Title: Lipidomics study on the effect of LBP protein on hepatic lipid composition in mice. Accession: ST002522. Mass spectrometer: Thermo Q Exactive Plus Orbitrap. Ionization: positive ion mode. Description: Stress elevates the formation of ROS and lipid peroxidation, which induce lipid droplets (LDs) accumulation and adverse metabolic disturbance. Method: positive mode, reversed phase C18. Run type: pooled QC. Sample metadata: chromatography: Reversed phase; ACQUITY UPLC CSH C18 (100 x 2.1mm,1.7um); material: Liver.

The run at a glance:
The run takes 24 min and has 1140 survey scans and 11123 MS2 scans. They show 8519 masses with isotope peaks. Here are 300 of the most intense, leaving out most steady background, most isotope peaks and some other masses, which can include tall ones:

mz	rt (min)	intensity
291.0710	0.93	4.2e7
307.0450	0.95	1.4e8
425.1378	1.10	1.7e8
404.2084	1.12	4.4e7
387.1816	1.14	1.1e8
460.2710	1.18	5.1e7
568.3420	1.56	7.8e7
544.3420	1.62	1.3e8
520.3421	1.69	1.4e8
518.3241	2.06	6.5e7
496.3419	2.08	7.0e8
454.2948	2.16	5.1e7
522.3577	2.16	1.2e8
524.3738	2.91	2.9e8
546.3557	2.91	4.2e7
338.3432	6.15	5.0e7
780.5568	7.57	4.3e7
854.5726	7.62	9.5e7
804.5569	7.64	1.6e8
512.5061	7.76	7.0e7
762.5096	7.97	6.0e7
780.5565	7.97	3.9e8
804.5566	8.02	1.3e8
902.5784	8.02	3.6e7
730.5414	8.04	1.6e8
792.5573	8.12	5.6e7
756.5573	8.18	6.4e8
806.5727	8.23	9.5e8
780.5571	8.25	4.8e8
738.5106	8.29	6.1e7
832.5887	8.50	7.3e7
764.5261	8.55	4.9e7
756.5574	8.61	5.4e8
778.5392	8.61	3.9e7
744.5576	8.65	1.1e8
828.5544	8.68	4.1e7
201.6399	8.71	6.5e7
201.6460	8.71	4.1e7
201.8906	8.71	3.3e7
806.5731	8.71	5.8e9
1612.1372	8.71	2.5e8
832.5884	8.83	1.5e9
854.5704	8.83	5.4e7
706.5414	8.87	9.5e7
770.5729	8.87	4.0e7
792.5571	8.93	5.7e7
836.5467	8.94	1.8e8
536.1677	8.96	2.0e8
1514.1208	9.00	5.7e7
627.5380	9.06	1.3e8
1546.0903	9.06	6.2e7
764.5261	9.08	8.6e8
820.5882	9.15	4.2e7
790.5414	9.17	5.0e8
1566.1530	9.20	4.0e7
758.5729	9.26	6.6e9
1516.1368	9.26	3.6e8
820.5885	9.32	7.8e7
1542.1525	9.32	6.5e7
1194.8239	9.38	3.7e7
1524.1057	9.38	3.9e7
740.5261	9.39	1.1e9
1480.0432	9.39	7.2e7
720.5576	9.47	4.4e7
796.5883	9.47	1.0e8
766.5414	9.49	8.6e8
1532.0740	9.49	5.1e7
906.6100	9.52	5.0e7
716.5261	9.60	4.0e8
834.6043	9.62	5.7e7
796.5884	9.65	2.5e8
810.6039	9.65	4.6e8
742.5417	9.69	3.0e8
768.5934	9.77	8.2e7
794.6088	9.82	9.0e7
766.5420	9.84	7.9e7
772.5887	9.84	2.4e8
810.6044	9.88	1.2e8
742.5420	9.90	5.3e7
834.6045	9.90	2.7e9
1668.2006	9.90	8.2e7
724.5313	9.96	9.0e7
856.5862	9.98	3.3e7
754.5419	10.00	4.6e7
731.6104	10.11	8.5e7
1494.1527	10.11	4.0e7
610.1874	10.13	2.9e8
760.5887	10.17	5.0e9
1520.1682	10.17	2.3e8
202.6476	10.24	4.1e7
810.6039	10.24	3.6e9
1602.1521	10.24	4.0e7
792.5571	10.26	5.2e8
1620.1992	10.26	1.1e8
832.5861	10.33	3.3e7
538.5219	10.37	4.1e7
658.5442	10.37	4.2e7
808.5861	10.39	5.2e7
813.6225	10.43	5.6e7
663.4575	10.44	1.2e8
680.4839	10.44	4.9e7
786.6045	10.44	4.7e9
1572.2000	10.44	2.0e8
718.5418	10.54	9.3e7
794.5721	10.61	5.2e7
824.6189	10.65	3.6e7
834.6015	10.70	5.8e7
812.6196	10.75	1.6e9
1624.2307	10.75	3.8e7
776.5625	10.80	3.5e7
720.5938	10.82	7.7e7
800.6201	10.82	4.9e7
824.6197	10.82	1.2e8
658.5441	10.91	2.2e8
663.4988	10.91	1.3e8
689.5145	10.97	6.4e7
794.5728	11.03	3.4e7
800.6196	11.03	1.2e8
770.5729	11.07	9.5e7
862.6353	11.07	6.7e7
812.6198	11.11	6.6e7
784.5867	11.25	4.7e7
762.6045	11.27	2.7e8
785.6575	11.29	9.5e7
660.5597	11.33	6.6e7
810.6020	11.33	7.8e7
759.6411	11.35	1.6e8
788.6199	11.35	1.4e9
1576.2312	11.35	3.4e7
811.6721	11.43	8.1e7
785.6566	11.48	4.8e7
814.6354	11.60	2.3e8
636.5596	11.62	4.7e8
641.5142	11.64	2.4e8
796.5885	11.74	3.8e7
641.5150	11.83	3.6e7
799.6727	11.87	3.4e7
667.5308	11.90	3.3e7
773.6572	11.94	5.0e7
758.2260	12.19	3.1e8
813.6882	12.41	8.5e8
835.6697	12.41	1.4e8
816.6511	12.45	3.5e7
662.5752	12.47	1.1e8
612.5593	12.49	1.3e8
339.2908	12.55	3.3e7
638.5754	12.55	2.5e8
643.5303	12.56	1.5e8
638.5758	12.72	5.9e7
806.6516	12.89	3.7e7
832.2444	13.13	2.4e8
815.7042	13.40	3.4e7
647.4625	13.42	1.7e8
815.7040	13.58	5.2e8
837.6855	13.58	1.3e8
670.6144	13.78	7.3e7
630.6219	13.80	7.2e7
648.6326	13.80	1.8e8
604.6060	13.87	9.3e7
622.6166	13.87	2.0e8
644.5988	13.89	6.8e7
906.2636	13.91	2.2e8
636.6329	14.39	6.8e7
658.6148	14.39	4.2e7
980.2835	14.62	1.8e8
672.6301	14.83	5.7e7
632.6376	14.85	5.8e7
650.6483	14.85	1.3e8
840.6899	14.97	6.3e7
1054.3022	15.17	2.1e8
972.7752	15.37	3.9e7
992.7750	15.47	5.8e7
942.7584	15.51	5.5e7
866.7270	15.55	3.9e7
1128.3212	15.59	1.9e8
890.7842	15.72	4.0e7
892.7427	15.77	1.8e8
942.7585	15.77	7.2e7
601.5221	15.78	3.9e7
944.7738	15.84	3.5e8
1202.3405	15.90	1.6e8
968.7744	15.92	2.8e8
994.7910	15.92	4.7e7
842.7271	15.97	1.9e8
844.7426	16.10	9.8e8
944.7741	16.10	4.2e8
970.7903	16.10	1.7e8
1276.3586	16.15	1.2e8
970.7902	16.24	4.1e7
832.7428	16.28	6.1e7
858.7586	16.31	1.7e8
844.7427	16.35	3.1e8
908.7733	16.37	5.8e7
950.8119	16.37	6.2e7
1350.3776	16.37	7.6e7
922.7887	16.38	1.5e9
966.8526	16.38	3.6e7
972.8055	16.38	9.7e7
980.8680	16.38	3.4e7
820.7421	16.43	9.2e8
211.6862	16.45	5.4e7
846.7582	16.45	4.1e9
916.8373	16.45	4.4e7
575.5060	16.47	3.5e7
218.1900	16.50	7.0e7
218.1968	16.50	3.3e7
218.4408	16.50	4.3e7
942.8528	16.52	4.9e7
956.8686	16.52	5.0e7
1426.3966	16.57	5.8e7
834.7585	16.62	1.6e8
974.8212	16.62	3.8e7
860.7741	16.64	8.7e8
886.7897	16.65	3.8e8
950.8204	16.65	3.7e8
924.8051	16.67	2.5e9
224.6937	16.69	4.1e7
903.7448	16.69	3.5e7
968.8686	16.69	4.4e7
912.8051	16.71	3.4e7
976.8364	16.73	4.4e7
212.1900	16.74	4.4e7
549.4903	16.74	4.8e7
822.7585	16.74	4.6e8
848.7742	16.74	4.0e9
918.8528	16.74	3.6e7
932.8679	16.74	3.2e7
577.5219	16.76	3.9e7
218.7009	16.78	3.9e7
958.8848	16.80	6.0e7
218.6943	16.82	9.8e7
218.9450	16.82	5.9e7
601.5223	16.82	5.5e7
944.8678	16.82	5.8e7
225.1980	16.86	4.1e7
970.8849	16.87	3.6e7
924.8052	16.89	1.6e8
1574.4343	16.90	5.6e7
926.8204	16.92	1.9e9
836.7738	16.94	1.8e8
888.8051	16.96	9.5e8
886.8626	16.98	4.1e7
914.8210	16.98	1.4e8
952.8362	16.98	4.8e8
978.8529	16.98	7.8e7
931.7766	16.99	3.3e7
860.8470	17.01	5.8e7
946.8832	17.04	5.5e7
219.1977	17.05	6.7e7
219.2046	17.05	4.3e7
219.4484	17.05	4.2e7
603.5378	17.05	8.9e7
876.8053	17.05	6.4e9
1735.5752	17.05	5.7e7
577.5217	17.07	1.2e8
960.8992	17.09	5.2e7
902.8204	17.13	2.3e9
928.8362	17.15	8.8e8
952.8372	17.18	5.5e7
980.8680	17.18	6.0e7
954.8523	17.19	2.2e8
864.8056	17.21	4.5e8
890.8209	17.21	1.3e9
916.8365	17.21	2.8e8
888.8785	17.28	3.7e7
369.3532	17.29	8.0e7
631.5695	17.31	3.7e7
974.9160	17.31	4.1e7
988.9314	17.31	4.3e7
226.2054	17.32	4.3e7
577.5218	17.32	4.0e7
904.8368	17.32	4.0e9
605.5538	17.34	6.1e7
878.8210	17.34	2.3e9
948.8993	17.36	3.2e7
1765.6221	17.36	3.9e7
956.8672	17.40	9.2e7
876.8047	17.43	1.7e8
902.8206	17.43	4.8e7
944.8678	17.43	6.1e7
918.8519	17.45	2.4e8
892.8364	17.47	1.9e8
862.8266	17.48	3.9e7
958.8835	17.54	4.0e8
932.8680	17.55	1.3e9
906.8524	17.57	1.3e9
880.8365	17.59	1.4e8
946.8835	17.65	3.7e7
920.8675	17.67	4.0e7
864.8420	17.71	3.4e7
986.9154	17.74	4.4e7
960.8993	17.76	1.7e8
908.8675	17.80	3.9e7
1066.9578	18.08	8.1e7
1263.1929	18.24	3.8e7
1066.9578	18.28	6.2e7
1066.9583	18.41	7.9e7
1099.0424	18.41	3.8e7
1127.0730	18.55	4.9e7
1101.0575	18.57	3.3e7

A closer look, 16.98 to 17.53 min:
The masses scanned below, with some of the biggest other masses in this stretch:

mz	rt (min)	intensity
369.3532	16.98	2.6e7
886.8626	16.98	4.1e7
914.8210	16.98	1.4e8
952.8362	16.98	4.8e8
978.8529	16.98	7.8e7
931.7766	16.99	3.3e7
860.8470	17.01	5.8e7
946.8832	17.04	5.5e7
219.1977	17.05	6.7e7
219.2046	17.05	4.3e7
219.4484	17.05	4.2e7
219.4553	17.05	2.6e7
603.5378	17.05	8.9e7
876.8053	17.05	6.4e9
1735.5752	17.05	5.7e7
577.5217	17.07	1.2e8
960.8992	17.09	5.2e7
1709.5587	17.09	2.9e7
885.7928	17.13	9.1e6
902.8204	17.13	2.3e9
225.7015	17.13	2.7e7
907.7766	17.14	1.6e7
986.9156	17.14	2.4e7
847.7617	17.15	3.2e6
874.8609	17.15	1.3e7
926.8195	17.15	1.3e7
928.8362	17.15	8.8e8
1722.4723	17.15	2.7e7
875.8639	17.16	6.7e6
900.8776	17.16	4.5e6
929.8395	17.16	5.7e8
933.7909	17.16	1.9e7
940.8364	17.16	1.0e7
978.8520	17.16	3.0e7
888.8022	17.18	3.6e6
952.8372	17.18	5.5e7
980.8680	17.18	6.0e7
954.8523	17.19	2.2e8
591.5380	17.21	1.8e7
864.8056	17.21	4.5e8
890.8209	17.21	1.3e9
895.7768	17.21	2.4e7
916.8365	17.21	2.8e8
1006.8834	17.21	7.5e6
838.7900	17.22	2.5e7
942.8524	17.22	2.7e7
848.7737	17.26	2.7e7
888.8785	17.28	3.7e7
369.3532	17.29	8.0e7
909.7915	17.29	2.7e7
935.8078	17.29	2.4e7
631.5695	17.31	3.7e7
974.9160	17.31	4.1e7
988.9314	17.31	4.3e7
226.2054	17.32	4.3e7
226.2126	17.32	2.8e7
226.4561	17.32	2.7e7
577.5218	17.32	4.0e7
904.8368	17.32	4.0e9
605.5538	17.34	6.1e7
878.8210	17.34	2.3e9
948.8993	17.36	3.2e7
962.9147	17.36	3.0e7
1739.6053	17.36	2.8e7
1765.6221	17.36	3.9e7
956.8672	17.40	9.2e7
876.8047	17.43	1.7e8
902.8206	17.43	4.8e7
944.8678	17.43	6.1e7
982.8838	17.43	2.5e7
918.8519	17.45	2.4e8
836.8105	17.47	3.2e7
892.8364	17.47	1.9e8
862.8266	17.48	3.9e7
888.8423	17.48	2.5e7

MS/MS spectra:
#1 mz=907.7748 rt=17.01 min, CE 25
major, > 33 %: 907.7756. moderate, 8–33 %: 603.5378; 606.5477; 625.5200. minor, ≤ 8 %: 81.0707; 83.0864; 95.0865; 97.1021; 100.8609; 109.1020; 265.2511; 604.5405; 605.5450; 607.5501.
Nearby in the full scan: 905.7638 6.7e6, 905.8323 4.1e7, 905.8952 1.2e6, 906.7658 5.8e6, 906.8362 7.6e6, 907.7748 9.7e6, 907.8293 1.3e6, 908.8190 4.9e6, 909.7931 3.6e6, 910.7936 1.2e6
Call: Ion C57H104NaO6+, likely [M+Na]+ of C57H104O6; structure open. Estimated probability 0.95. Class: Glycerolipids.
Peaks: 81.0707 = C6H9+ | 83.0864 = C6H11+ | 95.0865 = C7H11+ | 97.1021 = C7H13+ | 109.1020 = C8H13+ | 625.5200 = C39H70NaO4+ | 907.7756 = precursor

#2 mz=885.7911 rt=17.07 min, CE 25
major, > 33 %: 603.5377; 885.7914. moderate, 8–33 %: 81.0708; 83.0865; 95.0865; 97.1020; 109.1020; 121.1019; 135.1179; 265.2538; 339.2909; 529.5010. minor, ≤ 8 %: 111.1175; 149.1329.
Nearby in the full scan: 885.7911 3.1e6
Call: Comes out with scan 1, and the two masses fit one molecule, C57H104O6, as [M+Na]+ there and [M+H]+ here. Tentative: TG 54:3 (C57H104O6, [M+H]+).
Peaks: 81.0708 = C6H9+ | 83.0865 = C6H11+ | 95.0865 = C7H11+ | 97.1020 = C7H13+ | 109.1020 = C8H13+ | 111.1175 = C8H15+ | 121.1019 = C9H13+ | 135.1179 = C10H15+ | 149.1329 = C11H17+ | 265.2538 = C18H33O+ | 339.2909 = C21H39O3+ | 603.5377 = C39H71O4+ | 885.7914 = precursor

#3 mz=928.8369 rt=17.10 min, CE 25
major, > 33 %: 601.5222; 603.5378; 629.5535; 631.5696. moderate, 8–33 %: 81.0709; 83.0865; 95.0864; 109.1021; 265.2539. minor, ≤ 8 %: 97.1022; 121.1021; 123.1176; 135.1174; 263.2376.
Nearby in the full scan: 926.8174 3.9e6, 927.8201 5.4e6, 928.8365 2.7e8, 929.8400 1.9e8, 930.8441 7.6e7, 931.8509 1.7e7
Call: Level 3: TG 56:4 | C59H106O6 | [M+NH4]+.
Peaks: 81.0709 = C6H9+ | 83.0865 = C6H11+ | 95.0864 = C7H11+ | 97.1022 = C7H13+ | 109.1021 = C8H13+ | 121.1021 = C9H13+ | 123.1176 = C9H15+ | 135.1174 = C10H15+ | 265.2539 = C18H33O+ | 601.5222 = C39H69O4+ | 603.5378 = C39H71O4+ | 629.5535 = C41H73O4+ | 631.5696 = C41H75O4+

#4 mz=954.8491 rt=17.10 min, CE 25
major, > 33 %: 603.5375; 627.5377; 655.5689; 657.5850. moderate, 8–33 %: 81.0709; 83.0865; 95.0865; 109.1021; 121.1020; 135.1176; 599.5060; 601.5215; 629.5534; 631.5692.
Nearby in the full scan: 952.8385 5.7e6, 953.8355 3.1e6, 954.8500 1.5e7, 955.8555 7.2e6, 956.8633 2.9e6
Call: Level 3: TG 58:5 | C61H108O6 | [M+NH4]+.
Peaks: 81.0709 = C6H9+ | 83.0865 = C6H11+ | 95.0865 = C7H11+ | 109.1021 = C8H13+ | 121.1020 = C9H13+ | 135.1176 = C10H15+ | 599.5060 = C39H67O4+ | 603.5375 = C39H71O4+ | 627.5377 = C41H71O4+ | 629.5534 = C41H73O4+ | 631.5692 = C41H75O4+ | 655.5689 = C43H75O4+ | 657.5850 = C43H77O4+

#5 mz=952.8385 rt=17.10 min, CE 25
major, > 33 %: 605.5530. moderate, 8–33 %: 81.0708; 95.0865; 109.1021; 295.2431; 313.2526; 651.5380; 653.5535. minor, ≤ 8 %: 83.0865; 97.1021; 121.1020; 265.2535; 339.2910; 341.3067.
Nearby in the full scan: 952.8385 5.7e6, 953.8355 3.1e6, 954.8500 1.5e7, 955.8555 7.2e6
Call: Level 3: TG 58:6 | C61H106O6 | [M+NH4]+. Sum composition; the individual chains are not resolved.
Peaks: 81.0708 = C6H9+ | 83.0865 = C6H11+ | 95.0865 = C7H11+ | 97.1021 = C7H13+ | 109.1021 = C8H13+ | 121.1020 = C9H13+ | 339.2910 = C21H39O3+ | 341.3067 = C21H41O3+ | 605.5530 = C39H73O4+ | 651.5380 = C43H71O4+ | 653.5535 = C43H73O4+

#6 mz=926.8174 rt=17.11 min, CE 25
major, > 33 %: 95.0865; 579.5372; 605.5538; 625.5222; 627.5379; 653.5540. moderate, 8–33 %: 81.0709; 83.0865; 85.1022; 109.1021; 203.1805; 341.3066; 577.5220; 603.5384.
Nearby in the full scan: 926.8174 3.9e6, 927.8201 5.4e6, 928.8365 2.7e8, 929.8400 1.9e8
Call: Ion C59H108NO6+, likely [M+NH4]+ of C59H104O6; structure open. Estimated probability 0.96.
Peaks: 81.0709 = C6H9+ | 83.0865 = C6H11+ | 85.1022 = C6H13+ | 95.0865 = C7H11+ | 109.1021 = C8H13+ | 203.1805 = C15H23+ | 341.3066 = C21H41O3+ | 577.5220 = C37H69O4+ | 579.5372 = C37H71O4+ | 603.5384 = C39H71O4+ | 605.5538 = C39H73O4+ | 625.5222 = C41H69O4+ | 627.5379 = C41H71O4+ | 653.5540 = C43H73O4+

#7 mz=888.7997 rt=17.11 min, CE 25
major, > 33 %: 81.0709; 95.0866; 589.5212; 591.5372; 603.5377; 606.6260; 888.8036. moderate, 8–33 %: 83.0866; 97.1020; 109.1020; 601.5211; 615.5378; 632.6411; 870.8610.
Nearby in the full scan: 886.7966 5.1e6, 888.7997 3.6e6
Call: Best ion formula, uncertain: C54H107NNaO6+. This ion alone may not settle the call. Estimated probability 0.54.
Peaks: 81.0709 = C6H9+ | 83.0866 = C6H11+ | 95.0866 = C7H11+ | 97.1020 = C7H13+ | 109.1020 = C8H13+ | 589.5212 = C36H70NaO4+ | 591.5372 = C36H72NaO4+ | 601.5211 = C37H70NaO4+ | 603.5377 = C37H72NaO4+ | 606.6260 = C40H80NO2+ | 615.5378 = C38H72NaO4+ | 632.6411 = C42H82NO2+ | 888.8036 = precursor

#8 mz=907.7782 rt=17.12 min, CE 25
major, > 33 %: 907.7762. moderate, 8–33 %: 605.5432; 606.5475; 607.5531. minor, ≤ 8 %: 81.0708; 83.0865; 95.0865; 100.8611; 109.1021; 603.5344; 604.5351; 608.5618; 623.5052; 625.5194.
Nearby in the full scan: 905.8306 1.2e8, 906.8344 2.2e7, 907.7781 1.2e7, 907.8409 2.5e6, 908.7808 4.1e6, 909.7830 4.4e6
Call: Comes out with scan 2, and together they fit one molecule, C57H104O6, as [M+H]+ there and [M+Na]+ here. The ion is then C57H104NaO6+.

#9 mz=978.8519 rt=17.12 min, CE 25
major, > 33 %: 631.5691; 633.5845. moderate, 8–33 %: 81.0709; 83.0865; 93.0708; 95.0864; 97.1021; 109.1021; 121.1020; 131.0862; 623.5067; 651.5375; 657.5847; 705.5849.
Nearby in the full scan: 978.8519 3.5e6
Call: Best ion formula, uncertain: C63H112NO6+.
Peaks: 81.0709 = C6H9+ | 83.0865 = C6H11+ | 93.0708 = C7H9+ | 95.0864 = C7H11+ | 97.1021 = C7H13+ | 109.1021 = C8H13+ | 121.1020 = C9H13+ | 131.0862 = C10H11+ | 623.5067 = C41H67O4+ | 631.5691 = C41H75O4+ | 633.5845 = C41H77O4+ | 651.5375 = C43H71O4+ | 657.5847 = C43H77O4+ | 705.5849 = C47H77O4+

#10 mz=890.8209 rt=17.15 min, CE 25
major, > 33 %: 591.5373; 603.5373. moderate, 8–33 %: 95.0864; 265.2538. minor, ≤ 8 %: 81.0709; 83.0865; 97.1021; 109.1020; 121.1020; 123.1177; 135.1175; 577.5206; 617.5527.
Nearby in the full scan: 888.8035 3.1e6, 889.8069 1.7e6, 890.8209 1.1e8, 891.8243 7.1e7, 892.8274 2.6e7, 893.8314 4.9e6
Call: [M+NH4]+ of TG 53:2, C56H104O6 (rule-based lipid annotation).
Peaks: 81.0709 = C6H9+ | 83.0865 = C6H11+ | 95.0864 = C7H11+ | 97.1021 = C7H13+ | 109.1020 = C8H13+ | 121.1020 = C9H13+ | 135.1175 = C10H15+ | 265.2538 = C18H33O+ | 591.5373 = C38H71O4+ | 603.5373 = C39H71O4+

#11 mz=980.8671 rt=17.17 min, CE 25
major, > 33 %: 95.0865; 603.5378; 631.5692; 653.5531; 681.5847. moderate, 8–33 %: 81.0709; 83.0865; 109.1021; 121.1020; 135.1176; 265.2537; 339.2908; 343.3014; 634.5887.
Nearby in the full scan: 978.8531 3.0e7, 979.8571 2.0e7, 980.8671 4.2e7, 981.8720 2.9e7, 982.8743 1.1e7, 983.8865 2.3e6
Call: Level 3: TG 60:6 | C63H110O6 | [M+NH4]+.
Peaks: 81.0709 = C6H9+ | 83.0865 = C6H11+ | 95.0865 = C7H11+ | 109.1021 = C8H13+ | 121.1020 = C9H13+ | 135.1176 = C10H15+ | 343.3014 = C24H39O+ | 603.5378 = C39H71O4+ | 631.5692 = C41H75O4+ | 681.5847 = C45H77O4+

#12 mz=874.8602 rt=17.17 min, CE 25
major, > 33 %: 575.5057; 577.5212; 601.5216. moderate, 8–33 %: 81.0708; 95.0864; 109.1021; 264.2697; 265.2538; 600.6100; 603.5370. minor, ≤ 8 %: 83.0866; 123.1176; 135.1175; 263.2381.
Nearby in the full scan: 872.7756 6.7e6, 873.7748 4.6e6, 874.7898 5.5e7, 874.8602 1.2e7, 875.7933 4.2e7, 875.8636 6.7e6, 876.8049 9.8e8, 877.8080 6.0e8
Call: Low-mass fragments fit 135.1175 C10H15+, 123.1176 C9H15+, 109.1021 C8H13+, 95.0864 C7H11+, 83.0866 C6H11+, 81.0708 C6H9+. The spectrum may be mixed.

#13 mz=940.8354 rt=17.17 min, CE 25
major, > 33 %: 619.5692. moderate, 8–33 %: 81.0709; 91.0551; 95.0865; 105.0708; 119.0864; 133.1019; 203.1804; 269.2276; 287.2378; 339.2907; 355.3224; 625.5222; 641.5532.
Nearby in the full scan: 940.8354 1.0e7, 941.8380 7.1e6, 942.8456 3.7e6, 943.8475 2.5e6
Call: Ion C60H110NO6+, likely [M+NH4]+ of C60H106O6; structure open. Estimated probability 0.98.
Peaks: 81.0709 = C6H9+ | 91.0551 = C7H7+ | 95.0865 = C7H11+ | 105.0708 = C8H9+ | 119.0864 = C9H11+ | 133.1019 = C10H13+ | 203.1804 = C15H23+ | 269.2276 = C20H29+ | 355.3224 = C22H43O3+ | 619.5692 = C40H75O4+ | 625.5222 = C41H69O4+ | 641.5532 = C42H73O4+

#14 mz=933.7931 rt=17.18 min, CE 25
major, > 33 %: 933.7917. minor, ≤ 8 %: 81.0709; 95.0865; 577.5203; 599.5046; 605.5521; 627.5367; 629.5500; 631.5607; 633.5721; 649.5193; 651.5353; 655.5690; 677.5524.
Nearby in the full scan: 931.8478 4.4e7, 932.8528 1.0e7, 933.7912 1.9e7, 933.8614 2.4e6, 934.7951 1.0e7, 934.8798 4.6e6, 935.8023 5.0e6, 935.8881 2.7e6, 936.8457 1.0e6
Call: Comes out with scan 3, and the two masses fit one molecule, C59H106O6, as [M+NH4]+ there and [M+Na]+ here. The ion is then C59H106NaO6+.
Peaks: 81.0709 = C6H9+ | 95.0865 = C7H11+ | 577.5203 = C35H70NaO4+ | 599.5046 = C37H68NaO4+ | 605.5521 = C37H74NaO4+ | 627.5367 = C39H72NaO4+ | 651.5353 = C41H72NaO4+ | 677.5524 = C43H74NaO4+ | 933.7917 = precursor

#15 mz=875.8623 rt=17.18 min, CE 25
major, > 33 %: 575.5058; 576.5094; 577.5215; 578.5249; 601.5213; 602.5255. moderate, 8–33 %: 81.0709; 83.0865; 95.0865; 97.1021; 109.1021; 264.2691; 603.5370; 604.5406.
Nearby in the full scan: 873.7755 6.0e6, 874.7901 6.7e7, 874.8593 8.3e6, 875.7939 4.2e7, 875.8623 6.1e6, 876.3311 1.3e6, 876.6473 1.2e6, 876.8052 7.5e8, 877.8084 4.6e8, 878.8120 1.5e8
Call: Low-mass fragments fit 109.1021 C8H13+, 97.1021 C7H13+, 95.0865 C7H11+, 83.0865 C6H11+, 81.0709 C6H9+. The spectrum may be mixed.

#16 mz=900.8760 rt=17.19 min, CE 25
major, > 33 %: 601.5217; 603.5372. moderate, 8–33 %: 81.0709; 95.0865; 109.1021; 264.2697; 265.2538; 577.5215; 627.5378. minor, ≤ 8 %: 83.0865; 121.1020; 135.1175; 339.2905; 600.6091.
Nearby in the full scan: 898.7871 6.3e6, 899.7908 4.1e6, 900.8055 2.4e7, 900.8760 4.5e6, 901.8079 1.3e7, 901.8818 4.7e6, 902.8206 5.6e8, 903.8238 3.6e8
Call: Low-mass fragments fit 135.1175 C10H15+, 121.1020 C9H13+, 109.1021 C8H13+, 95.0865 C7H11+, 83.0865 C6H11+, 81.0709 C6H9+. The spectrum may be mixed.

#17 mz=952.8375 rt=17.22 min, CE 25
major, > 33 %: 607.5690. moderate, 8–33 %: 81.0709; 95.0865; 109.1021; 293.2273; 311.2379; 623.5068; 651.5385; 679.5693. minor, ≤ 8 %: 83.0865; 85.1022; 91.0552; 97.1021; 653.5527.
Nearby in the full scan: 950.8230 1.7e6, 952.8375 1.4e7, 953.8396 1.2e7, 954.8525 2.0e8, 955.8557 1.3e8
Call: Level 3: TG 58:6 | C61H106O6 | [M+NH4]+.
Peaks: 81.0709 = C6H9+ | 83.0865 = C6H11+ | 85.1022 = C6H13+ | 91.0552 = C7H7+ | 95.0865 = C7H11+ | 97.1021 = C7H13+ | 109.1021 = C8H13+ | 607.5690 = C39H75O4+ | 623.5068 = C41H67O4+ | 651.5385 = C43H71O4+ | 679.5693 = C45H75O4+

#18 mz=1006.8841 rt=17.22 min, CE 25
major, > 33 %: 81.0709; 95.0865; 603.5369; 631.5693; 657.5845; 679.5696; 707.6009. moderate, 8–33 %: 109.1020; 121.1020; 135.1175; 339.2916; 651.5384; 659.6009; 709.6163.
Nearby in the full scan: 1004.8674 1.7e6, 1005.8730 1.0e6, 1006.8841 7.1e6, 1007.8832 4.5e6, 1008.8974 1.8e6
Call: [M+NH4]+ of TG 62:7, C65H112O6 (rule-based lipid annotation).
Peaks: 81.0709 = C6H9+ | 95.0865 = C7H11+ | 109.1020 = C8H13+ | 121.1020 = C9H13+ | 135.1175 = C10H15+ | 339.2916 = C21H39O3+ | 631.5693 = C41H75O4+ | 651.5384 = C43H71O4+ | 659.6009 = C43H79O4+ | 679.5696 = C45H75O4+ | 707.6009 = C47H79O4+ | 709.6163 = C47H81O4+

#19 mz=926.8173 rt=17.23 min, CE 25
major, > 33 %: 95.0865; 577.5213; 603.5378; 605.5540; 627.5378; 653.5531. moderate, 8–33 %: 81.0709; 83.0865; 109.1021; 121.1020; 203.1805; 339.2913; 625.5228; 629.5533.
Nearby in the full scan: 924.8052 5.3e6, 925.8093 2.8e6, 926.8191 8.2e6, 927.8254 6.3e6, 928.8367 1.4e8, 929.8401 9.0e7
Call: Best ion formula, uncertain: C59H108NO6+.
Peaks: 81.0709 = C6H9+ | 83.0865 = C6H11+ | 95.0865 = C7H11+ | 109.1021 = C8H13+ | 121.1020 = C9H13+ | 203.1805 = C15H23+ | 339.2913 = C21H39O3+ | 603.5378 = C39H71O4+ | 605.5540 = C39H73O4+ | 625.5228 = C41H69O4+ | 627.5378 = C41H71O4+ | 629.5533 = C41H73O4+

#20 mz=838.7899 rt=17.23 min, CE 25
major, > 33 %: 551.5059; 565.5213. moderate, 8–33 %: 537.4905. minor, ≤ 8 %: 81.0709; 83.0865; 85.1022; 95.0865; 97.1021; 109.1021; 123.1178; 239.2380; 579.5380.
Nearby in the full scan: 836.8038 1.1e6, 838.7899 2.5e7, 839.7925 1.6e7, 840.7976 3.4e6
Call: Level 3: TG 49:0 | C52H100O6 | [M+NH4]+.
Peaks: 81.0709 = C6H9+ | 83.0865 = C6H11+ | 85.1022 = C6H13+ | 95.0865 = C7H11+ | 109.1021 = C8H13+ | 239.2380 = C16H31O+ | 537.4905 = C34H65O4+ | 551.5059 = C35H67O4+ | 579.5380 = C37H71O4+

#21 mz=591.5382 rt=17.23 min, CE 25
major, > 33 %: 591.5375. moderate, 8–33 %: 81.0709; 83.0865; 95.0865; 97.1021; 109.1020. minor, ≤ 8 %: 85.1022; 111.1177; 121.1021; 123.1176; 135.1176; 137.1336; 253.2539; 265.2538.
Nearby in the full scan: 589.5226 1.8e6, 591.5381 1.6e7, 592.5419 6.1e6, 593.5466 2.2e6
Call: Appears at about the same time as scan 10, which has this ion among its fragments, so it may be a piece broken off in the ion source. From this scan alone: The ion is C38H71O4+. Estimated probability 1.00.
Peaks: 81.0709 = C6H9+ | 83.0865 = C6H11+ | 85.1022 = C6H13+ | 95.0865 = C7H11+ | 97.1021 = C7H13+ | 109.1020 = C8H13+ | 111.1177 = C8H15+ | 121.1021 = C9H13+ | 123.1176 = C9H15+ | 135.1176 = C10H15+ | 137.1336 = C10H17+ | 253.2539 = C17H33O+ | 265.2538 = C18H33O+ | 591.5375 = precursor

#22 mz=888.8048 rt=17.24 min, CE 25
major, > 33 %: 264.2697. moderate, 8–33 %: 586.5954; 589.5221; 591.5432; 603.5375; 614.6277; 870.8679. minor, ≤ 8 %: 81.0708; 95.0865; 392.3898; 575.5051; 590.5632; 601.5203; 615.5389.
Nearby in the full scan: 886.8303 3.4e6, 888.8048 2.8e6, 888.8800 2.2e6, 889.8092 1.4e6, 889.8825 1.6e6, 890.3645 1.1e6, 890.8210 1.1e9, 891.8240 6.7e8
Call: triacylglycerol; TG 53:3; C56H102O6; [M+NH4]+.
Peaks: 95.0865 = C7H11+ | 586.5954 = C40H76NO+ | 589.5221 = C38H69O4+ | 603.5375 = C39H71O4+ | 614.6277 = C42H80NO+ | 615.5389 = C40H71O4+

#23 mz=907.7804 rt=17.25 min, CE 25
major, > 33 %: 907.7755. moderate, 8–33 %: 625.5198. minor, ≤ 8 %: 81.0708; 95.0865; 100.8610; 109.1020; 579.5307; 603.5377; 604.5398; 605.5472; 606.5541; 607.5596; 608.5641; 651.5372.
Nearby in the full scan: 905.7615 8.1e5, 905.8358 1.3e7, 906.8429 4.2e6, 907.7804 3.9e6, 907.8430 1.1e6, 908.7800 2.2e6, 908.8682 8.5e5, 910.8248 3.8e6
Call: Comes out with scan 2, and the two masses fit one molecule, C57H104O6, as [M+H]+ there and [M+Na]+ here. The ion is then C57H104NaO6+.
Peaks: 81.0708 = C6H9+ | 95.0865 = C7H11+ | 109.1020 = C8H13+ | 625.5198 = C39H70NaO4+ | 651.5372 = C41H72NaO4+ | 907.7755 = precursor

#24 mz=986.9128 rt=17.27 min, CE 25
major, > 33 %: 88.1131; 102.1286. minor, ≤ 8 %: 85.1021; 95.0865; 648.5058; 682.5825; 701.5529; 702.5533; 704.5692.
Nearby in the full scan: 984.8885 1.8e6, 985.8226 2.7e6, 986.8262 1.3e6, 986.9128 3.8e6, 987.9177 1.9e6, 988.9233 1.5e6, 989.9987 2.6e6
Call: The ion is C63H120NO6+. This scan alone may not settle the call. Estimated probability 0.95.
Peaks: 85.1021 = C6H13+

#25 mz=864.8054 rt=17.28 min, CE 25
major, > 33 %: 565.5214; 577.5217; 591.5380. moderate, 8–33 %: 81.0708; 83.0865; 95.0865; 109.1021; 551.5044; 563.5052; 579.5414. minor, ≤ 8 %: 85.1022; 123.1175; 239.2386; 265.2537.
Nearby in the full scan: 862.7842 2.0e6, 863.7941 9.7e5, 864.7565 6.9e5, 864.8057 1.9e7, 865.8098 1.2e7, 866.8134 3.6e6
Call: Level 3: TG 51:1 | C54H102O6 | [M+NH4]+.
Peaks: 81.0708 = C6H9+ | 83.0865 = C6H11+ | 85.1022 = C6H13+ | 95.0865 = C7H11+ | 109.1021 = C8H13+ | 123.1175 = C9H15+ | 239.2386 = C16H31O+ | 577.5217 = C37H69O4+ | 579.5414 = C37H71O4+ | 591.5380 = C38H71O4+

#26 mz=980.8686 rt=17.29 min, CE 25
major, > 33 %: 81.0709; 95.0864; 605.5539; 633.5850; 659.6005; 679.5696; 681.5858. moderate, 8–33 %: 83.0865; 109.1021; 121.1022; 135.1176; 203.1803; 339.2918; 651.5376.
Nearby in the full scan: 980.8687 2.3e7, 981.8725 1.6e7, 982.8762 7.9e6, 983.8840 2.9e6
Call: Level 3: TG 60:6 | C63H110O6 | [M+NH4]+.
Peaks: 81.0709 = C6H9+ | 83.0865 = C6H11+ | 95.0864 = C7H11+ | 109.1021 = C8H13+ | 121.1022 = C9H13+ | 135.1176 = C10H15+ | 203.1803 = C15H23+ | 339.2918 = C21H39O3+ | 605.5539 = C39H73O4+ | 633.5850 = C41H77O4+ | 651.5376 = C43H71O4+ | 659.6005 = C43H79O4+ | 679.5696 = C45H75O4+ | 681.5858 = C45H77O4+

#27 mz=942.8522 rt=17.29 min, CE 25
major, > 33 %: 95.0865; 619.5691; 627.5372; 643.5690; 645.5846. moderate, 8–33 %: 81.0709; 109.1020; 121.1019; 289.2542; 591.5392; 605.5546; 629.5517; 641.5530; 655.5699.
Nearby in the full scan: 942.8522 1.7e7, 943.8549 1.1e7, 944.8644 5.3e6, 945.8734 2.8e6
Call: triacylglycerol; TG 57:4; C60H108O6; [M+NH4]+. Only the total of carbons and double bonds is known.
Peaks: 81.0709 = C6H9+ | 95.0865 = C7H11+ | 109.1020 = C8H13+ | 121.1019 = C9H13+ | 289.2542 = C20H33O+ | 591.5392 = C38H71O4+ | 605.5546 = C39H73O4+ | 619.5691 = C40H75O4+ | 643.5690 = C42H75O4+ | 645.5846 = C42H77O4+ | 655.5699 = C43H75O4+

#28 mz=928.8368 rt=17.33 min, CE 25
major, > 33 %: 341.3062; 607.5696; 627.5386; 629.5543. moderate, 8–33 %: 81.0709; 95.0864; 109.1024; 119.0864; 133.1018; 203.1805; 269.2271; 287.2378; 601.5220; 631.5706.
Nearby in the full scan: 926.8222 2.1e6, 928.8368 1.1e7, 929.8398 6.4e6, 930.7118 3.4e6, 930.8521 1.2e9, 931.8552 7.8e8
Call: Level 3: TG 56:4 | C59H106O6 | [M+NH4]+.
Peaks: 81.0709 = C6H9+ | 95.0864 = C7H11+ | 109.1024 = C8H13+ | 119.0864 = C9H11+ | 133.1018 = C10H13+ | 203.1805 = C15H23+ | 601.5220 = C39H69O4+ | 607.5696 = C39H75O4+ | 627.5386 = C41H71O4+ | 629.5543 = C41H73O4+ | 631.5706 = C41H75O4+

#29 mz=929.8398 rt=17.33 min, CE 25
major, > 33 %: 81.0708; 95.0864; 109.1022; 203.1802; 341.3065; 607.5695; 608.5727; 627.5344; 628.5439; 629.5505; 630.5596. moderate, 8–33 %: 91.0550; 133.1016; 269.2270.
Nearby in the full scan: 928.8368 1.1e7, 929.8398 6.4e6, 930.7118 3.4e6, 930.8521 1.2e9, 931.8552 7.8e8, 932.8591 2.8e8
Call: The ion is C59H110NO6+. The selected precursor is its M+1 isotope peak. Estimated probability 0.97.

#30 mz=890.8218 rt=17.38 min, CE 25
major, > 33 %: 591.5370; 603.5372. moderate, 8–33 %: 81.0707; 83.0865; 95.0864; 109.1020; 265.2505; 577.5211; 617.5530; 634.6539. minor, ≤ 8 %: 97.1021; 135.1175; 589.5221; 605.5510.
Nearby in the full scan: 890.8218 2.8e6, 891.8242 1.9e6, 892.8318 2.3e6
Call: Level 3: TG 53:2 | C56H104O6 | [M+NH4]+.
Peaks: 81.0707 = C6H9+ | 83.0865 = C6H11+ | 95.0864 = C7H11+ | 97.1021 = C7H13+ | 109.1020 = C8H13+ | 135.1175 = C10H15+ | 589.5221 = C38H69O4+ | 634.6539 = C42H84NO2+

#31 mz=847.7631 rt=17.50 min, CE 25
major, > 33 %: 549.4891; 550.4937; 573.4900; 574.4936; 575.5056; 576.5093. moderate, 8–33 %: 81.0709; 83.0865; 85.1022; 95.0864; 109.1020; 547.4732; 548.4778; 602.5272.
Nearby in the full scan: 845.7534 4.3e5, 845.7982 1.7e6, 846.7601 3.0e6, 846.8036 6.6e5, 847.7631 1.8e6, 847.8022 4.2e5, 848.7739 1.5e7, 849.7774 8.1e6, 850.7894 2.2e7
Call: The ion is C53H100NO6+. The selected precursor is its M+1 isotope peak.

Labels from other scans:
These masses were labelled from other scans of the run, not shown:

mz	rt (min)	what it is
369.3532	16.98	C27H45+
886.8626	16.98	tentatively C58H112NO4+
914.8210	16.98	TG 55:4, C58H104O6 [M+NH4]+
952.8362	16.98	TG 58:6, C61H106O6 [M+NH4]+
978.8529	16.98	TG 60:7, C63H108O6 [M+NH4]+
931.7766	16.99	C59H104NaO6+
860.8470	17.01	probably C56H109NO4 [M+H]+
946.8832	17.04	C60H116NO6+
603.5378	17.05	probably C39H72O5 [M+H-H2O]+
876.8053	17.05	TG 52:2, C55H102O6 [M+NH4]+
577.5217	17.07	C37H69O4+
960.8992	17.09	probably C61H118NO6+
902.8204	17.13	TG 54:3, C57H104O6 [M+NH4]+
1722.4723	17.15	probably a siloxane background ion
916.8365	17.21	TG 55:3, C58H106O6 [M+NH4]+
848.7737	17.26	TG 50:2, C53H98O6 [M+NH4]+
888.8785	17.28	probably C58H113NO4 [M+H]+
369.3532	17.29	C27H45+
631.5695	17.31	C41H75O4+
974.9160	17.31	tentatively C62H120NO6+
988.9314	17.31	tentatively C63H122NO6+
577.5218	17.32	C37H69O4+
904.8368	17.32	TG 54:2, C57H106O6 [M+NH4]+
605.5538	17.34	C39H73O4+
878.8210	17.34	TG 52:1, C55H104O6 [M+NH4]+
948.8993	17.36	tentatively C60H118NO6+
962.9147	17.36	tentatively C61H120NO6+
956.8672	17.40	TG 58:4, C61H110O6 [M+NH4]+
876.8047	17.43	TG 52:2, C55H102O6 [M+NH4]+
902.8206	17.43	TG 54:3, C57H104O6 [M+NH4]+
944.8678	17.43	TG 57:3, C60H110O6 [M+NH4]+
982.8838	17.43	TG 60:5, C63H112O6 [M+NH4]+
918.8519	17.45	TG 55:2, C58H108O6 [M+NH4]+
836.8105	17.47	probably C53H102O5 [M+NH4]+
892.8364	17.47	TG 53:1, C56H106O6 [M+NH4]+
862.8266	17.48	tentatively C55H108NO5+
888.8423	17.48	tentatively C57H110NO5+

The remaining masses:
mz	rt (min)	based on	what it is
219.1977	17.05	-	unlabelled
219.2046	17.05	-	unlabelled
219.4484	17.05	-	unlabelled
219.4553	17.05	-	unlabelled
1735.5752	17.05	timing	probably [2M+NH4]+ of the molecule that gives 876.8053 (TG 52:2)
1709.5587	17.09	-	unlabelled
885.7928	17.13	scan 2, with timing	probably [M+H]+ of the molecule that gives 902.8204 (TG 54:3)
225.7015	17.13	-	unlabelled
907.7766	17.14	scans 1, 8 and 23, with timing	probably [M+Na]+ of the molecule that gives 902.8204 (TG 54:3)
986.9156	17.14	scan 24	probably C63H120NO6+
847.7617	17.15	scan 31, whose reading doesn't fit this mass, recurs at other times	unlabelled (perhaps background, or a peak's tail)
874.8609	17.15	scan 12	unlabelled
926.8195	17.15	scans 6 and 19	probably C59H104O6 [M+NH4]+
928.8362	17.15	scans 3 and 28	TG 56:4, C59H106O6 [M+NH4]+
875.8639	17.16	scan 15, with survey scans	probably an isotope peak of 874.8609
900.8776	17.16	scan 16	unlabelled
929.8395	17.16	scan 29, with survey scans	probably an isotope peak of 928.8362
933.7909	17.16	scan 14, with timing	probably [M+Na]+ of the molecule that gives 928.8362 (TG 56:4)
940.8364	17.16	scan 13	probably C60H106O6 [M+NH4]+
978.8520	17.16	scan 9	tentatively C63H112NO6+
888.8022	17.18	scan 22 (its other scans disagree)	TG 53:3, C56H102O6 [M+NH4]+
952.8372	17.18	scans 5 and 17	TG 58:6, C61H106O6 [M+NH4]+
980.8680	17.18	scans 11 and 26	TG 60:6, C63H110O6 [M+NH4]+
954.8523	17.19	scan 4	TG 58:5, C61H108O6 [M+NH4]+
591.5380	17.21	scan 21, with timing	C38H71O4+, probably an in-source fragment of the molecule that gives 890.8209 (TG 53:2)
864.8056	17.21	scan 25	TG 51:1, C54H102O6 [M+NH4]+
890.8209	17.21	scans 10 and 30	TG 53:2, C56H104O6 [M+NH4]+
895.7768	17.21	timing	probably [M+Na]+ of the molecule that gives 890.8209 (TG 53:2)
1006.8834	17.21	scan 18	TG 62:7, C65H112O6 [M+NH4]+
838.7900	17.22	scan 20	TG 49:0, C52H100O6 [M+NH4]+
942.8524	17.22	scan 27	TG 57:4, C60H108O6 [M+NH4]+
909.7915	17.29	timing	probably [M+Na]+ of the molecule that gives 904.8368 (TG 54:2)
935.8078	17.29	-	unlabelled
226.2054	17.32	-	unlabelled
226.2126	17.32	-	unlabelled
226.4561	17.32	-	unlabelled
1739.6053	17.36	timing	probably [2M+NH4]+ of the molecule that gives 878.8210 (TG 52:1)
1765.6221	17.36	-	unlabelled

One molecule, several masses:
- At 17.05 min, 2 masses probably come from one molecule, TG 52:2 (C55H102O6): 876.8053 [M+NH4]+ and 1735.5752 [2M+NH4]+.
- At 17.13 min, 3 masses probably come from one molecule, TG 54:3 (C57H104O6): 902.8204 [M+NH4]+, 885.7928 [M+H]+ and 907.7766 [M+Na]+.
- At 17.15 min, 2 masses probably come from one molecule, TG 56:4 (C59H106O6): 928.8362 [M+NH4]+ and 933.7909 [M+Na]+.
- At 17.21 min, 3 masses probably come from one molecule, TG 53:2 (C56H104O6): 890.8209 [M+NH4]+, 895.7768 [M+Na]+ and 591.5380 fragment.
- At 17.32 min, 2 masses probably come from one molecule, TG 54:2 (C57H106O6): 904.8368 [M+NH4]+ and 909.7915 [M+Na]+.
- At 17.34 min, 2 masses probably come from one molecule, TG 52:1 (C55H104O6): 878.8210 [M+NH4]+ and 1739.6053 [2M+NH4]+.